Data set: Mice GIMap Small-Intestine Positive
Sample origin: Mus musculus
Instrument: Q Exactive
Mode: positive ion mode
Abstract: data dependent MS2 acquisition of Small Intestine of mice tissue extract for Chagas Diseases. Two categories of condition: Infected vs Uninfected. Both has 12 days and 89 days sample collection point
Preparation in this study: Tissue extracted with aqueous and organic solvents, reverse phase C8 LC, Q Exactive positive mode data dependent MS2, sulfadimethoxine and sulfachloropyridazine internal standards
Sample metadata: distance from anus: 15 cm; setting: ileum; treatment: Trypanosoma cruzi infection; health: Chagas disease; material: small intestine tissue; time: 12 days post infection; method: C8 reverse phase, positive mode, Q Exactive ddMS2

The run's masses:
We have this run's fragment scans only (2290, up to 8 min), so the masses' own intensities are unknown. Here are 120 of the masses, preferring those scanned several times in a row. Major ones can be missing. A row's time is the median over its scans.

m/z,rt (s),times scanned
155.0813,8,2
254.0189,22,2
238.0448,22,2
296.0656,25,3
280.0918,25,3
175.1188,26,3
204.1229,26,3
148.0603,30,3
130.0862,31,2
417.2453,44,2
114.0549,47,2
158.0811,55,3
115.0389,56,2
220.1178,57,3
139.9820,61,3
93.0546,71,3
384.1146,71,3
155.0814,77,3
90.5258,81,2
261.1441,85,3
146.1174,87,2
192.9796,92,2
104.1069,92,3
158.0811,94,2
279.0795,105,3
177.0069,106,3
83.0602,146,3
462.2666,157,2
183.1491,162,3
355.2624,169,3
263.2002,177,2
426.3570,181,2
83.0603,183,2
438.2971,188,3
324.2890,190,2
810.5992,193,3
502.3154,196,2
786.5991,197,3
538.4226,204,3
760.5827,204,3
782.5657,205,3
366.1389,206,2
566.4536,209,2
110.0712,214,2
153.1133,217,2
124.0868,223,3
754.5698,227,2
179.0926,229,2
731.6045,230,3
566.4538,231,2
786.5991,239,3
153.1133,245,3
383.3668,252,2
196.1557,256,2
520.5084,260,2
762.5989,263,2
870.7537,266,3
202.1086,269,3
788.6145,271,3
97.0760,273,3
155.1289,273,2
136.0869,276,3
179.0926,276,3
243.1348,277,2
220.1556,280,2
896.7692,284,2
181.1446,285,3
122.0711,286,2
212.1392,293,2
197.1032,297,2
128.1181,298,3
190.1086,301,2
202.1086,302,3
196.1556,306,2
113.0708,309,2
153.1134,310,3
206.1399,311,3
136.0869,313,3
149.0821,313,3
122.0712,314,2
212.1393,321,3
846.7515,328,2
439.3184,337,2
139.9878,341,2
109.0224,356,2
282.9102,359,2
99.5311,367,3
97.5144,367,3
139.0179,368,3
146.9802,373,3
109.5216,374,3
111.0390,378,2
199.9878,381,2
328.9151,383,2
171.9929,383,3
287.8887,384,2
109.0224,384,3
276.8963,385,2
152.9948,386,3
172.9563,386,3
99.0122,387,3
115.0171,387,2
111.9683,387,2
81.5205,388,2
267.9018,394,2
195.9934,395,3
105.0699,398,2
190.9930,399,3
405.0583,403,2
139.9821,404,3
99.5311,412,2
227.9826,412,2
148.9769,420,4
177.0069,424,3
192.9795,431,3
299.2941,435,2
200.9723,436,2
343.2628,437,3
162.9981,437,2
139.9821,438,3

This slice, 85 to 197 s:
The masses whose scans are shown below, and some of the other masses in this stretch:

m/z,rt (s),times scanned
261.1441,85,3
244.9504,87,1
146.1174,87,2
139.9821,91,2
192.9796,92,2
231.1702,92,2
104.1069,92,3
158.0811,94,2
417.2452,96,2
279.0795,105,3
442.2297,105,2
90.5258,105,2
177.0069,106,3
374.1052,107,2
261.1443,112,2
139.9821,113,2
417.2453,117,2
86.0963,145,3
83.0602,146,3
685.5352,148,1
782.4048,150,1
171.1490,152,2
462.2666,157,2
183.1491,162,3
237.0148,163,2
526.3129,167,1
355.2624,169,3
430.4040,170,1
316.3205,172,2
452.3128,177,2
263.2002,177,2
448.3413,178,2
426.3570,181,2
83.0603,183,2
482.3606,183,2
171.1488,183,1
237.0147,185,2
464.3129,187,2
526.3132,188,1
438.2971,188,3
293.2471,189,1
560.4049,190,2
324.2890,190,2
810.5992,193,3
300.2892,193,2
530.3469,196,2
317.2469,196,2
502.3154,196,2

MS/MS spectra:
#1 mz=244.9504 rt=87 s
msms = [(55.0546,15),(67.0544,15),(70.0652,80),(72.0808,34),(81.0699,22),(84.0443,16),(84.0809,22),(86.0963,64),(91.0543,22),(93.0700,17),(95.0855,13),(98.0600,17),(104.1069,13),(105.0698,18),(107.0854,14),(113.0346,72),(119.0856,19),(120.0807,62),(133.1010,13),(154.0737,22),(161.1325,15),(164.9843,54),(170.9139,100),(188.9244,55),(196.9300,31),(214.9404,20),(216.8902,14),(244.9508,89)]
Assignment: Mass differences fit CH2O to 214.9404, HPO3 to 164.9843. No formula scored well. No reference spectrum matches.

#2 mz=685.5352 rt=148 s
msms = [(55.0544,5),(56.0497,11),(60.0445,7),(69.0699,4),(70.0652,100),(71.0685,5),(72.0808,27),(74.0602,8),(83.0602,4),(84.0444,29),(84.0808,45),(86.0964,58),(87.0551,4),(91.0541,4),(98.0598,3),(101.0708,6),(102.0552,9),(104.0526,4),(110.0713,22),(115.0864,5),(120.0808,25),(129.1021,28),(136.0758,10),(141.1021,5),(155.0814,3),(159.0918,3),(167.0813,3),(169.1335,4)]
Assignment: Small ions: 136.0758 C8H10NO+, 129.1021 C6H13N2O+, 120.0808 C8H10N+, 115.0864 C5H11N2O+, 110.0713 C5H8N3+, 102.0552 C4H8NO2+, 101.0708 C4H9N2O+, 86.0964 C5H12N+, 84.0808 C5H10N+, 84.0444 C4H6NO+, 74.0602 C3H8NO+, 72.0808 C4H10N+, 70.0652 C4H8N+, 60.0445 C2H6NO+, 56.0497 C3H6N+. Often a marker: 120.0808 (phenylalanine immonium), 110.0713 (histidine immonium), 86.0964 (leucine or isoleucine immonium); isomers are possible. Tentative formulas, best first: C38H73N2O8+, score 0.30. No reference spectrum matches.

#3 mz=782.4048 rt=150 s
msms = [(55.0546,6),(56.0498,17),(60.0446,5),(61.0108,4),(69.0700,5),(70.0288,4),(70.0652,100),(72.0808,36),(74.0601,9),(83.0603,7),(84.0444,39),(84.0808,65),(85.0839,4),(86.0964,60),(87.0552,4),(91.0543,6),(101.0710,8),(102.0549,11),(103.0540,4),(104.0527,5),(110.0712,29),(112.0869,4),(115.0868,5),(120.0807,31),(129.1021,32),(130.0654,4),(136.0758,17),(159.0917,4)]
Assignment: Small ions: 136.0758 C8H10NO+, 129.1021 C6H13N2O+, 120.0807 C8H10N+, 110.0712 C5H8N3+, 102.0549 C4H8NO2+, 101.0710 C4H9N2O+, 91.0543 C7H7+, 86.0964 C5H12N+, 84.0808 C5H10N+, 84.0444 C4H6NO+, 83.0603 C4H7N2+, 74.0601 C3H8NO+, 72.0808 C4H10N+, 70.0652 C4H8N+, 56.0498 C3H6N+, 55.0546 C4H7+. Often a marker: 136.0758 (tyrosine immonium), 120.0807 (phenylalanine immonium), 110.0712 (histidine immonium); isomers are possible. No formula scored well. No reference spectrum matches.

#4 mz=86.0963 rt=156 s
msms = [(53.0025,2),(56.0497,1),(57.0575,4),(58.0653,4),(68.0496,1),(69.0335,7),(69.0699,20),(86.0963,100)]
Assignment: C5H12N+; most likely C5H11N as [M+H]+. No structure assigned.
Ranked candidates for C5H11N [M+H]+: pentan-2-imine, CCCC(C)=N, p=0.05; Piperidine, C1CCNCC1, p=0.05; not listed, p=0.90
Peak assignments: 86.0963 precursor; 69.0699 C5H9+; 58.0653 C3H8N+; 56.0497 C3H6N+

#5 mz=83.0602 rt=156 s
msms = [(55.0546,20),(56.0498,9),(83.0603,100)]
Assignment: C4H7N2+; most likely C4H6N2 as [M+H]+. No structure assigned.

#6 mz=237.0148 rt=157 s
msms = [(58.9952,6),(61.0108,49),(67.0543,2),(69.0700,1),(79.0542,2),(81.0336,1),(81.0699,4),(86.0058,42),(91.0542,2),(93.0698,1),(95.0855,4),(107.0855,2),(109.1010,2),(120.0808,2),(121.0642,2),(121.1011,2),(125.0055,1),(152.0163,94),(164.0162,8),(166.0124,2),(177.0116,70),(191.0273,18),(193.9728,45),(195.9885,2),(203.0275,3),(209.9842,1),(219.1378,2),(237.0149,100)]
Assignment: Tentatively 2-(4,5-dihydro-1,3-thiazol-2-yl)-1,3-benzothiazol-6-ol, Oc1ccc2nc(C3=NCCS3)sc2c1 (C10H8N2OS2, [M+H]+). Class: Benzothiazoles.
Ranked candidates for C10H8N2OS2 [M+H]+: 2-(4,5-dihydro-1,3-thiazol-2-yl)-1,3-benzothiazol-6-ol, Oc1ccc2nc(C3=NCCS3)sc2c1, p=0.51; 2-(4,5-dihydro-1,3-thiazol-2-yl)-1,2-benzothiazol-3-one, O=c1c2ccccc2sn1C1=NCCS1, p=0.04; 2-(4,5-dihydro-1,3-thiazol-2-yl)-1,3-benzothiazol-4-ol, Oc1cccc2sc(C3=NCCS3)nc12, p=0.04; not listed, p=0.41
Peak assignments: 237.0149 precursor; 191.0273 C9H7N2OS+; 177.0116 C8H5N2OS+; 164.0162 C8H6NOS+; 152.0163 C7H6NOS+; 86.0058 C3H4NS+; 61.0108 C2H5S+; 58.9952 C2H3S+

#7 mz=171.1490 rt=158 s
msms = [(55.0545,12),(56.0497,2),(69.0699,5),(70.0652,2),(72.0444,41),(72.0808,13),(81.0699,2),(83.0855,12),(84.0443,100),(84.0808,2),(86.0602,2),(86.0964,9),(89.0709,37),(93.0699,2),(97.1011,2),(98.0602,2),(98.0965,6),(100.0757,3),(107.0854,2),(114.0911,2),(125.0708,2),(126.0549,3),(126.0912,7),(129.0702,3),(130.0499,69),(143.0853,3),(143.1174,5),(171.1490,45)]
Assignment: Tentative composition C9H19N2O+.
Peak assignments: 171.1490 precursor; 143.1174 C7H15N2O+; 126.0912 C7H12NO+; 98.0965 C6H12N+; 89.0709 C3H9N2O+; 86.0964 C5H12N+; 84.0443 C4H6NO+; 83.0855 C6H11+; 72.0808 C4H10N+; 72.0444 C3H6NO+; 69.0699 C5H9+; 55.0545 C4H7+

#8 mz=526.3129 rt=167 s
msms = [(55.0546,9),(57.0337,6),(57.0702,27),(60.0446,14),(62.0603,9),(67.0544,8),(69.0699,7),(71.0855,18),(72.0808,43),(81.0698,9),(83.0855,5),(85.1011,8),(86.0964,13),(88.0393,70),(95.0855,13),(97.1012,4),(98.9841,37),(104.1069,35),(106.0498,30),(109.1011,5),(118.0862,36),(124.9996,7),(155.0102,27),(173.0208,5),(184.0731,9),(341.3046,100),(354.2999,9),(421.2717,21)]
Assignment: A weak lead: LPS 18:0, C24H48NO9P, [M+H]+.
Peak assignments: 421.2717 C21H42O6P+; 354.2999 C21H40NO3+; 341.3046 C21H41O3+; 184.0731 C5H15NO4P+; 173.0208 C3H10O6P+; 155.0102 C3H8O5P+; 124.9996 C2H6O4P+; 118.0862 C5H12NO2+; 109.1011 C8H13+; 106.0498 C3H8NO3+; 104.1069 C5H14NO+; 98.9841 H4O4P+; 97.1012 C7H13+; 95.0855 C7H11+; 88.0393 C3H6NO2+; 86.0964 C5H12N+; 85.1011 C6H13+; 83.0855 C6H11+; 81.0698 C6H9+; 72.0808 C4H10N+; 71.0855 C5H11+; 69.0699 C5H9+; 67.0544 C5H7+; 62.0603 C2H8NO+; 60.0446 C2H6NO+; 57.0702 C4H9+; 57.0337 C3H5O+; 55.0546 C4H7+

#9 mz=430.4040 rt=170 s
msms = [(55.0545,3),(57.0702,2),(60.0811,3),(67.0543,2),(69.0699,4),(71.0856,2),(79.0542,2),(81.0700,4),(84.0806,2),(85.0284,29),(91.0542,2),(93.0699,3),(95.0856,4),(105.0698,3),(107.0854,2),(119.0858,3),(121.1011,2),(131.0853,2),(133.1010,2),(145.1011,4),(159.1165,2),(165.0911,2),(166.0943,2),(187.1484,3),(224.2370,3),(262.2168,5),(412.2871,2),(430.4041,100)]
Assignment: Small ions: 165.0911 C10H13O2+, 159.1165 C12H15+, 145.1011 C11H13+, 133.1010 C10H13+, 131.0853 C10H11+, 121.1011 C9H13+, 119.0858 C9H11+, 107.0854 C8H11+, 105.0698 C8H9+, 95.0856 C7H11+, 93.0699 C7H9+, 91.0542 C7H7+, 85.0284 C4H5O2+, 84.0806 C5H10N+, 81.0700 C6H9+, 79.0542 C6H7+, 71.0856 C5H11+, 69.0699 C5H9+, 67.0543 C5H7+, 60.0811 C3H10N+, 57.0702 C4H9+, 55.0545 C4H7+. Often a marker: 85.0284 (the acylcarnitine marker); isomers are possible. No formula scored well. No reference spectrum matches.

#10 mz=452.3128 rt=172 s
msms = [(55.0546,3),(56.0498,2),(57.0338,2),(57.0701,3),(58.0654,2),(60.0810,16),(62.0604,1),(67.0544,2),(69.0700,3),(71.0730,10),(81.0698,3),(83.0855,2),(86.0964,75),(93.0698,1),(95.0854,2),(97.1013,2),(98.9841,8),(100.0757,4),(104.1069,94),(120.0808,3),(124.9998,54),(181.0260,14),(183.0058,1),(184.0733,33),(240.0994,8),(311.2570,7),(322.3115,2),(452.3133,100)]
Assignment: C22H47NO6P+; most likely C22H46NO6P as [M+H]+. No structure assigned. Class: Glycerophospholipids.
Peak assignments: 452.3133 precursor; 311.2570 C19H35O3+; 240.0994 C8H19NO5P+; 184.0733 C5H15NO4P+; 181.0260 C5H10O5P+; 124.9998 C2H6O4P+; 104.1069 C5H14NO+; 98.9841 H4O4P+; 86.0964 C5H12N+; 60.0810 C3H10N+

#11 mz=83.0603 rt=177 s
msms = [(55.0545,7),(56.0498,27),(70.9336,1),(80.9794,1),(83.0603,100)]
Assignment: C4H7N2+; most likely C4H6N2 as [M+H]+. No structure assigned. This scan alone may not settle the call.
Ranked candidates for C4H6N2 [M+H]+: Fomepizole, Cc1cn[nH]c1, p=0.30; 2-Methylimidazole, Cc1ncc[nH]1, p=0.07; 4-methylimidazole, Cc1cnc[nH]1, p=0.06; not listed, p=0.57
Peak assignments: 83.0603 precursor; 56.0498 C3H6N+

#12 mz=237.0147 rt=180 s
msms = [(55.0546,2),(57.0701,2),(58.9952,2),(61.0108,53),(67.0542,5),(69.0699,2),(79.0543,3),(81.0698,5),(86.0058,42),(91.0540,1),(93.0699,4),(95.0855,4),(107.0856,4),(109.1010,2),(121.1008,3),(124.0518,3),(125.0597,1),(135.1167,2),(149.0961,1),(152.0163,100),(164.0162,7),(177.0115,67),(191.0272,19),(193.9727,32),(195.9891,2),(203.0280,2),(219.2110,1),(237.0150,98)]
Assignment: Tentatively 2-(4,5-dihydro-1,3-thiazol-2-yl)-1,3-benzothiazol-6-ol, Oc1ccc2nc(C3=NCCS3)sc2c1 (C10H8N2OS2, [M+H]+). Class: Benzothiazoles.
Ranked candidates for C10H8N2OS2 [M+H]+: 2-(4,5-dihydro-1,3-thiazol-2-yl)-1,3-benzothiazol-6-ol, Oc1ccc2nc(C3=NCCS3)sc2c1, p=0.52; 2-(4,5-dihydro-1,3-thiazol-2-yl)-1,2-benzothiazol-3-one, O=c1c2ccccc2sn1C1=NCCS1, p=0.04; 2-(4,5-dihydro-1,3-thiazol-2-yl)-1,3-benzothiazol-4-ol, Oc1cccc2sc(C3=NCCS3)nc12, p=0.04; not listed, p=0.40
Peak assignments: 237.0150 precursor; 191.0272 C9H7N2OS+; 177.0115 C8H5N2OS+; 164.0162 C8H6NOS+; 152.0163 C7H6NOS+; 86.0058 C3H4NS+; 61.0108 C2H5S+

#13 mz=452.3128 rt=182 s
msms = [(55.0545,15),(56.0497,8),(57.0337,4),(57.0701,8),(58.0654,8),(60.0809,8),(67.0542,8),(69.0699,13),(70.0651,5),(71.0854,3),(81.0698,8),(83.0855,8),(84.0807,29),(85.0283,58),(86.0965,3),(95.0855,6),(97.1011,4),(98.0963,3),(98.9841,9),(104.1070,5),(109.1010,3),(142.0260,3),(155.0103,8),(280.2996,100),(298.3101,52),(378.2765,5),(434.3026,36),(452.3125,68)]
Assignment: A weak lead: LPE O-17:1, C22H46NO6P, [M+H]+.
Peak assignments: 452.3125 precursor; 434.3026 C22H45NO5P+; 378.2765 C19H41NO4P+; 298.3101 C19H40NO+; 280.2996 C19H38N+; 155.0103 C3H8O5P+; 104.1070 C5H14NO+; 98.9841 H4O4P+; 97.1011 C7H13+; 95.0855 C7H11+; 85.0283 C4H5O2+; 84.0807 C5H10N+; 83.0855 C6H11+; 81.0698 C6H9+; 70.0651 C4H8N+; 69.0699 C5H9+; 67.0542 C5H7+; 60.0809 C3H10N+; 58.0654 C3H8N+; 57.0701 C4H9+; 56.0497 C3H6N+; 55.0545 C4H7+

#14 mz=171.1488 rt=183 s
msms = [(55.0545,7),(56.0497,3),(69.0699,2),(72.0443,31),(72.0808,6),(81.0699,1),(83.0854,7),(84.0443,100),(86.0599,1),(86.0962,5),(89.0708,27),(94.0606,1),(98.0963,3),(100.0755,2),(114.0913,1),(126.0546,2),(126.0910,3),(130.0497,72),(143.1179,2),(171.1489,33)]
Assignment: C9H19N2O+; most likely C9H18N2O as [M+H]+. No structure assigned.
Peak assignments: 171.1489 precursor; 89.0708 C3H9N2O+; 86.0962 C5H12N+; 84.0443 C4H6NO+; 83.0854 C6H11+; 72.0808 C4H10N+; 72.0443 C3H6NO+; 55.0545 C4H7+

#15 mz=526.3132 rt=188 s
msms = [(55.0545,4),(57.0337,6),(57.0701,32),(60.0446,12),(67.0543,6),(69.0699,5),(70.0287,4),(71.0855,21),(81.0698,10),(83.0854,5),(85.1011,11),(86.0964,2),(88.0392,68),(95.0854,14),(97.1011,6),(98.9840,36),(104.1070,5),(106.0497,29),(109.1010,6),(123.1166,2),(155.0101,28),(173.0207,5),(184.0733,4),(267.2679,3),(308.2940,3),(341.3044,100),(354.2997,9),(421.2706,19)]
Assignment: A weak lead: LPS 18:0, C24H48NO9P, [M+H]+.
Peak assignments: 421.2706 C21H42O6P+; 354.2997 C21H40NO3+; 341.3044 C21H41O3+; 173.0207 C3H10O6P+; 155.0101 C3H8O5P+; 109.1010 C8H13+; 106.0497 C3H8NO3+; 104.1070 C5H14NO+; 98.9840 H4O4P+; 97.1011 C7H13+; 95.0854 C7H11+; 88.0392 C3H6NO2+; 85.1011 C6H13+; 83.0854 C6H11+; 81.0698 C6H9+; 71.0855 C5H11+; 70.0287 C3H4NO+; 69.0699 C5H9+; 67.0543 C5H7+; 60.0446 C2H6NO+; 57.0701 C4H9+; 57.0337 C3H5O+; 55.0545 C4H7+

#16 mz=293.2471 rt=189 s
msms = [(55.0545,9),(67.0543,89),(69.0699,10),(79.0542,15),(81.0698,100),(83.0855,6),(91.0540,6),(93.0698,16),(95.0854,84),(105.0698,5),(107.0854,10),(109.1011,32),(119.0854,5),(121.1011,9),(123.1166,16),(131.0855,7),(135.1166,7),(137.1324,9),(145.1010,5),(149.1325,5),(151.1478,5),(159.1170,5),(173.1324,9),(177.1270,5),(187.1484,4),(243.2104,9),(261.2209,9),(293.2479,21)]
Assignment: A weak lead: FA 18:3 methyl ester, C19H32O2, [M+H]+.
Peak assignments: 293.2479 precursor; 261.2209 C18H29O+; 243.2104 C18H27+; 177.1270 C12H17O+; 159.1170 C12H15+; 151.1478 C11H19+; 149.1325 C11H17+; 145.1010 C11H13+; 137.1324 C10H17+; 135.1166 C10H15+; 131.0855 C10H11+; 123.1166 C9H15+; 121.1011 C9H13+; 119.0854 C9H11+; 109.1011 C8H13+; 107.0854 C8H11+; 105.0698 C8H9+; 95.0854 C7H11+; 93.0698 C7H9+; 91.0540 C7H7+; 83.0855 C6H11+; 81.0698 C6H9+; 79.0542 C6H7+; 69.0699 C5H9+; 67.0543 C5H7+; 55.0545 C4H7+

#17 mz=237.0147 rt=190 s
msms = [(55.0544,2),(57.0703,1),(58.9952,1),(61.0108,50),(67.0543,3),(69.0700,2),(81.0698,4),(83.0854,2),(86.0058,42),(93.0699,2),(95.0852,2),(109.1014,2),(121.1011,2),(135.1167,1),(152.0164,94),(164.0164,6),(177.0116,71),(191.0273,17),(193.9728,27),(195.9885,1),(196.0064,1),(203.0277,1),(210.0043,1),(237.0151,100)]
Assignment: Tentatively 2-(4,5-dihydro-1,3-thiazol-2-yl)-1,3-benzothiazol-6-ol, Oc1ccc2nc(C3=NCCS3)sc2c1 (C10H8N2OS2, [M+H]+). Class: Benzothiazoles.
Ranked candidates for C10H8N2OS2 [M+H]+: 2-(4,5-dihydro-1,3-thiazol-2-yl)-1,3-benzothiazol-6-ol, Oc1ccc2nc(C3=NCCS3)sc2c1, p=0.52; 2-(4,5-dihydro-1,3-thiazol-2-yl)-1,2-benzothiazol-3-one, O=c1c2ccccc2sn1C1=NCCS1, p=0.04; 2-(4,5-dihydro-1,3-thiazol-2-yl)-1,3-benzothiazol-4-ol, Oc1cccc2sc(C3=NCCS3)nc12, p=0.04; not listed, p=0.40
Peak assignments: 237.0151 precursor; 191.0273 C9H7N2OS+; 177.0116 C8H5N2OS+; 164.0164 C8H6NOS+; 152.0164 C7H6NOS+; 86.0058 C3H4NS+; 61.0108 C2H5S+

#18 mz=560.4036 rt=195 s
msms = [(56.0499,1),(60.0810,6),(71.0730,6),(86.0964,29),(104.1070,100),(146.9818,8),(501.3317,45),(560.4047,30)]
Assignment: Probably LPC O-20:0, C28H60NO6P, as [M+Na]+.
Peak assignments: 560.4047 precursor; 501.3317 C25H51NaO6P+; 146.9818 C2H5NaO4P+; 104.1070 C5H14NO+; 86.0964 C5H12N+; 60.0810 C3H10N+

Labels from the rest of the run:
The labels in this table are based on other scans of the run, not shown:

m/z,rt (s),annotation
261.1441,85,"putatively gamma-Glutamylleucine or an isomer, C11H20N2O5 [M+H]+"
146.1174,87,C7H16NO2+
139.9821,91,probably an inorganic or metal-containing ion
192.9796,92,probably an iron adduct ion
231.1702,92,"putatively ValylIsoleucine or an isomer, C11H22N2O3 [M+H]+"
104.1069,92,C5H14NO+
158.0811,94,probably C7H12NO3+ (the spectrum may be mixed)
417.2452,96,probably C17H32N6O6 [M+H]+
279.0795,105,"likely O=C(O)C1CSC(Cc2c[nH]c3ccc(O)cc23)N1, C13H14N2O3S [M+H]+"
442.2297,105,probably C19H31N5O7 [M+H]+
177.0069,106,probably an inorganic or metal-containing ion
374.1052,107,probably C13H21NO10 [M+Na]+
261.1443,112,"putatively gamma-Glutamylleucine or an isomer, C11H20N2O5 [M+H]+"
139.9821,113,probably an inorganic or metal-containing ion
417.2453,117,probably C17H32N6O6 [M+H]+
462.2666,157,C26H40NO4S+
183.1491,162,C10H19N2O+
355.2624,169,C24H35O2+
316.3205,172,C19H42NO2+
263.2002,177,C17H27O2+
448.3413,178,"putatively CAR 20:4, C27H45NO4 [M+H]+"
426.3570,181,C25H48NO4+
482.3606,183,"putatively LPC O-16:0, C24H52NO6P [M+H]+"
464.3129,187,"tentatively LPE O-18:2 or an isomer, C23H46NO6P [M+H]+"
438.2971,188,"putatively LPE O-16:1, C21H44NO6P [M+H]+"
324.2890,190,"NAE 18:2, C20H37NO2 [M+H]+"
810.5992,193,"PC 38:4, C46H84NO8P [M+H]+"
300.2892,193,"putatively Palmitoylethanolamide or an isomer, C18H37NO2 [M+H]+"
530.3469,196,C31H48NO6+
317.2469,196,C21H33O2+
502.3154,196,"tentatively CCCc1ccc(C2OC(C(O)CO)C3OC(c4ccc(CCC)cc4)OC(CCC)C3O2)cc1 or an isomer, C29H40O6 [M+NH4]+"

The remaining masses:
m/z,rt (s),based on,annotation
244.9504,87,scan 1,no label
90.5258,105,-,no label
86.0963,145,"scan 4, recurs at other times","probably C5H11N [M+H]+ (perhaps background, or a peak's tail)"
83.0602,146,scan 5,probably C4H6N2 [M+H]+
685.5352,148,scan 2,no label
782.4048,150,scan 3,no label
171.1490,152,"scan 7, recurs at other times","tentatively C9H19N2O+ (perhaps background, or a peak's tail)"
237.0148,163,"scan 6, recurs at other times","tentatively 2-(4,5-dihydro-1,3-thiazol-2-yl)-1,3-benzothiazol-6-ol, C10H8N2OS2 [M+H]+ (perhaps background, or a peak's tail)"
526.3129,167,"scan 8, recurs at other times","tentatively LPS 18:0, C24H48NO9P [M+H]+ (perhaps background, or a peak's tail)"
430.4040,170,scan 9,no label
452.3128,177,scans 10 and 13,"tentatively LPE O-17:1, C22H46NO6P [M+H]+"
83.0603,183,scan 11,probably C4H6N2 [M+H]+
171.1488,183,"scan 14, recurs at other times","probably C9H18N2O [M+H]+ (perhaps background, or a peak's tail)"
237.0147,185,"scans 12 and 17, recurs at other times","tentatively 2-(4,5-dihydro-1,3-thiazol-2-yl)-1,3-benzothiazol-6-ol, C10H8N2OS2 [M+H]+ (perhaps background, or a peak's tail)"
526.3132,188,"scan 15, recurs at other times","tentatively LPS 18:0, C24H48NO9P [M+H]+ (perhaps background, or a peak's tail)"
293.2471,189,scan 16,"tentatively FA 18:3 methyl ester, C19H32O2 [M+H]+"
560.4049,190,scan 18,"likely LPC O-20:0, C28H60NO6P [M+Na]+"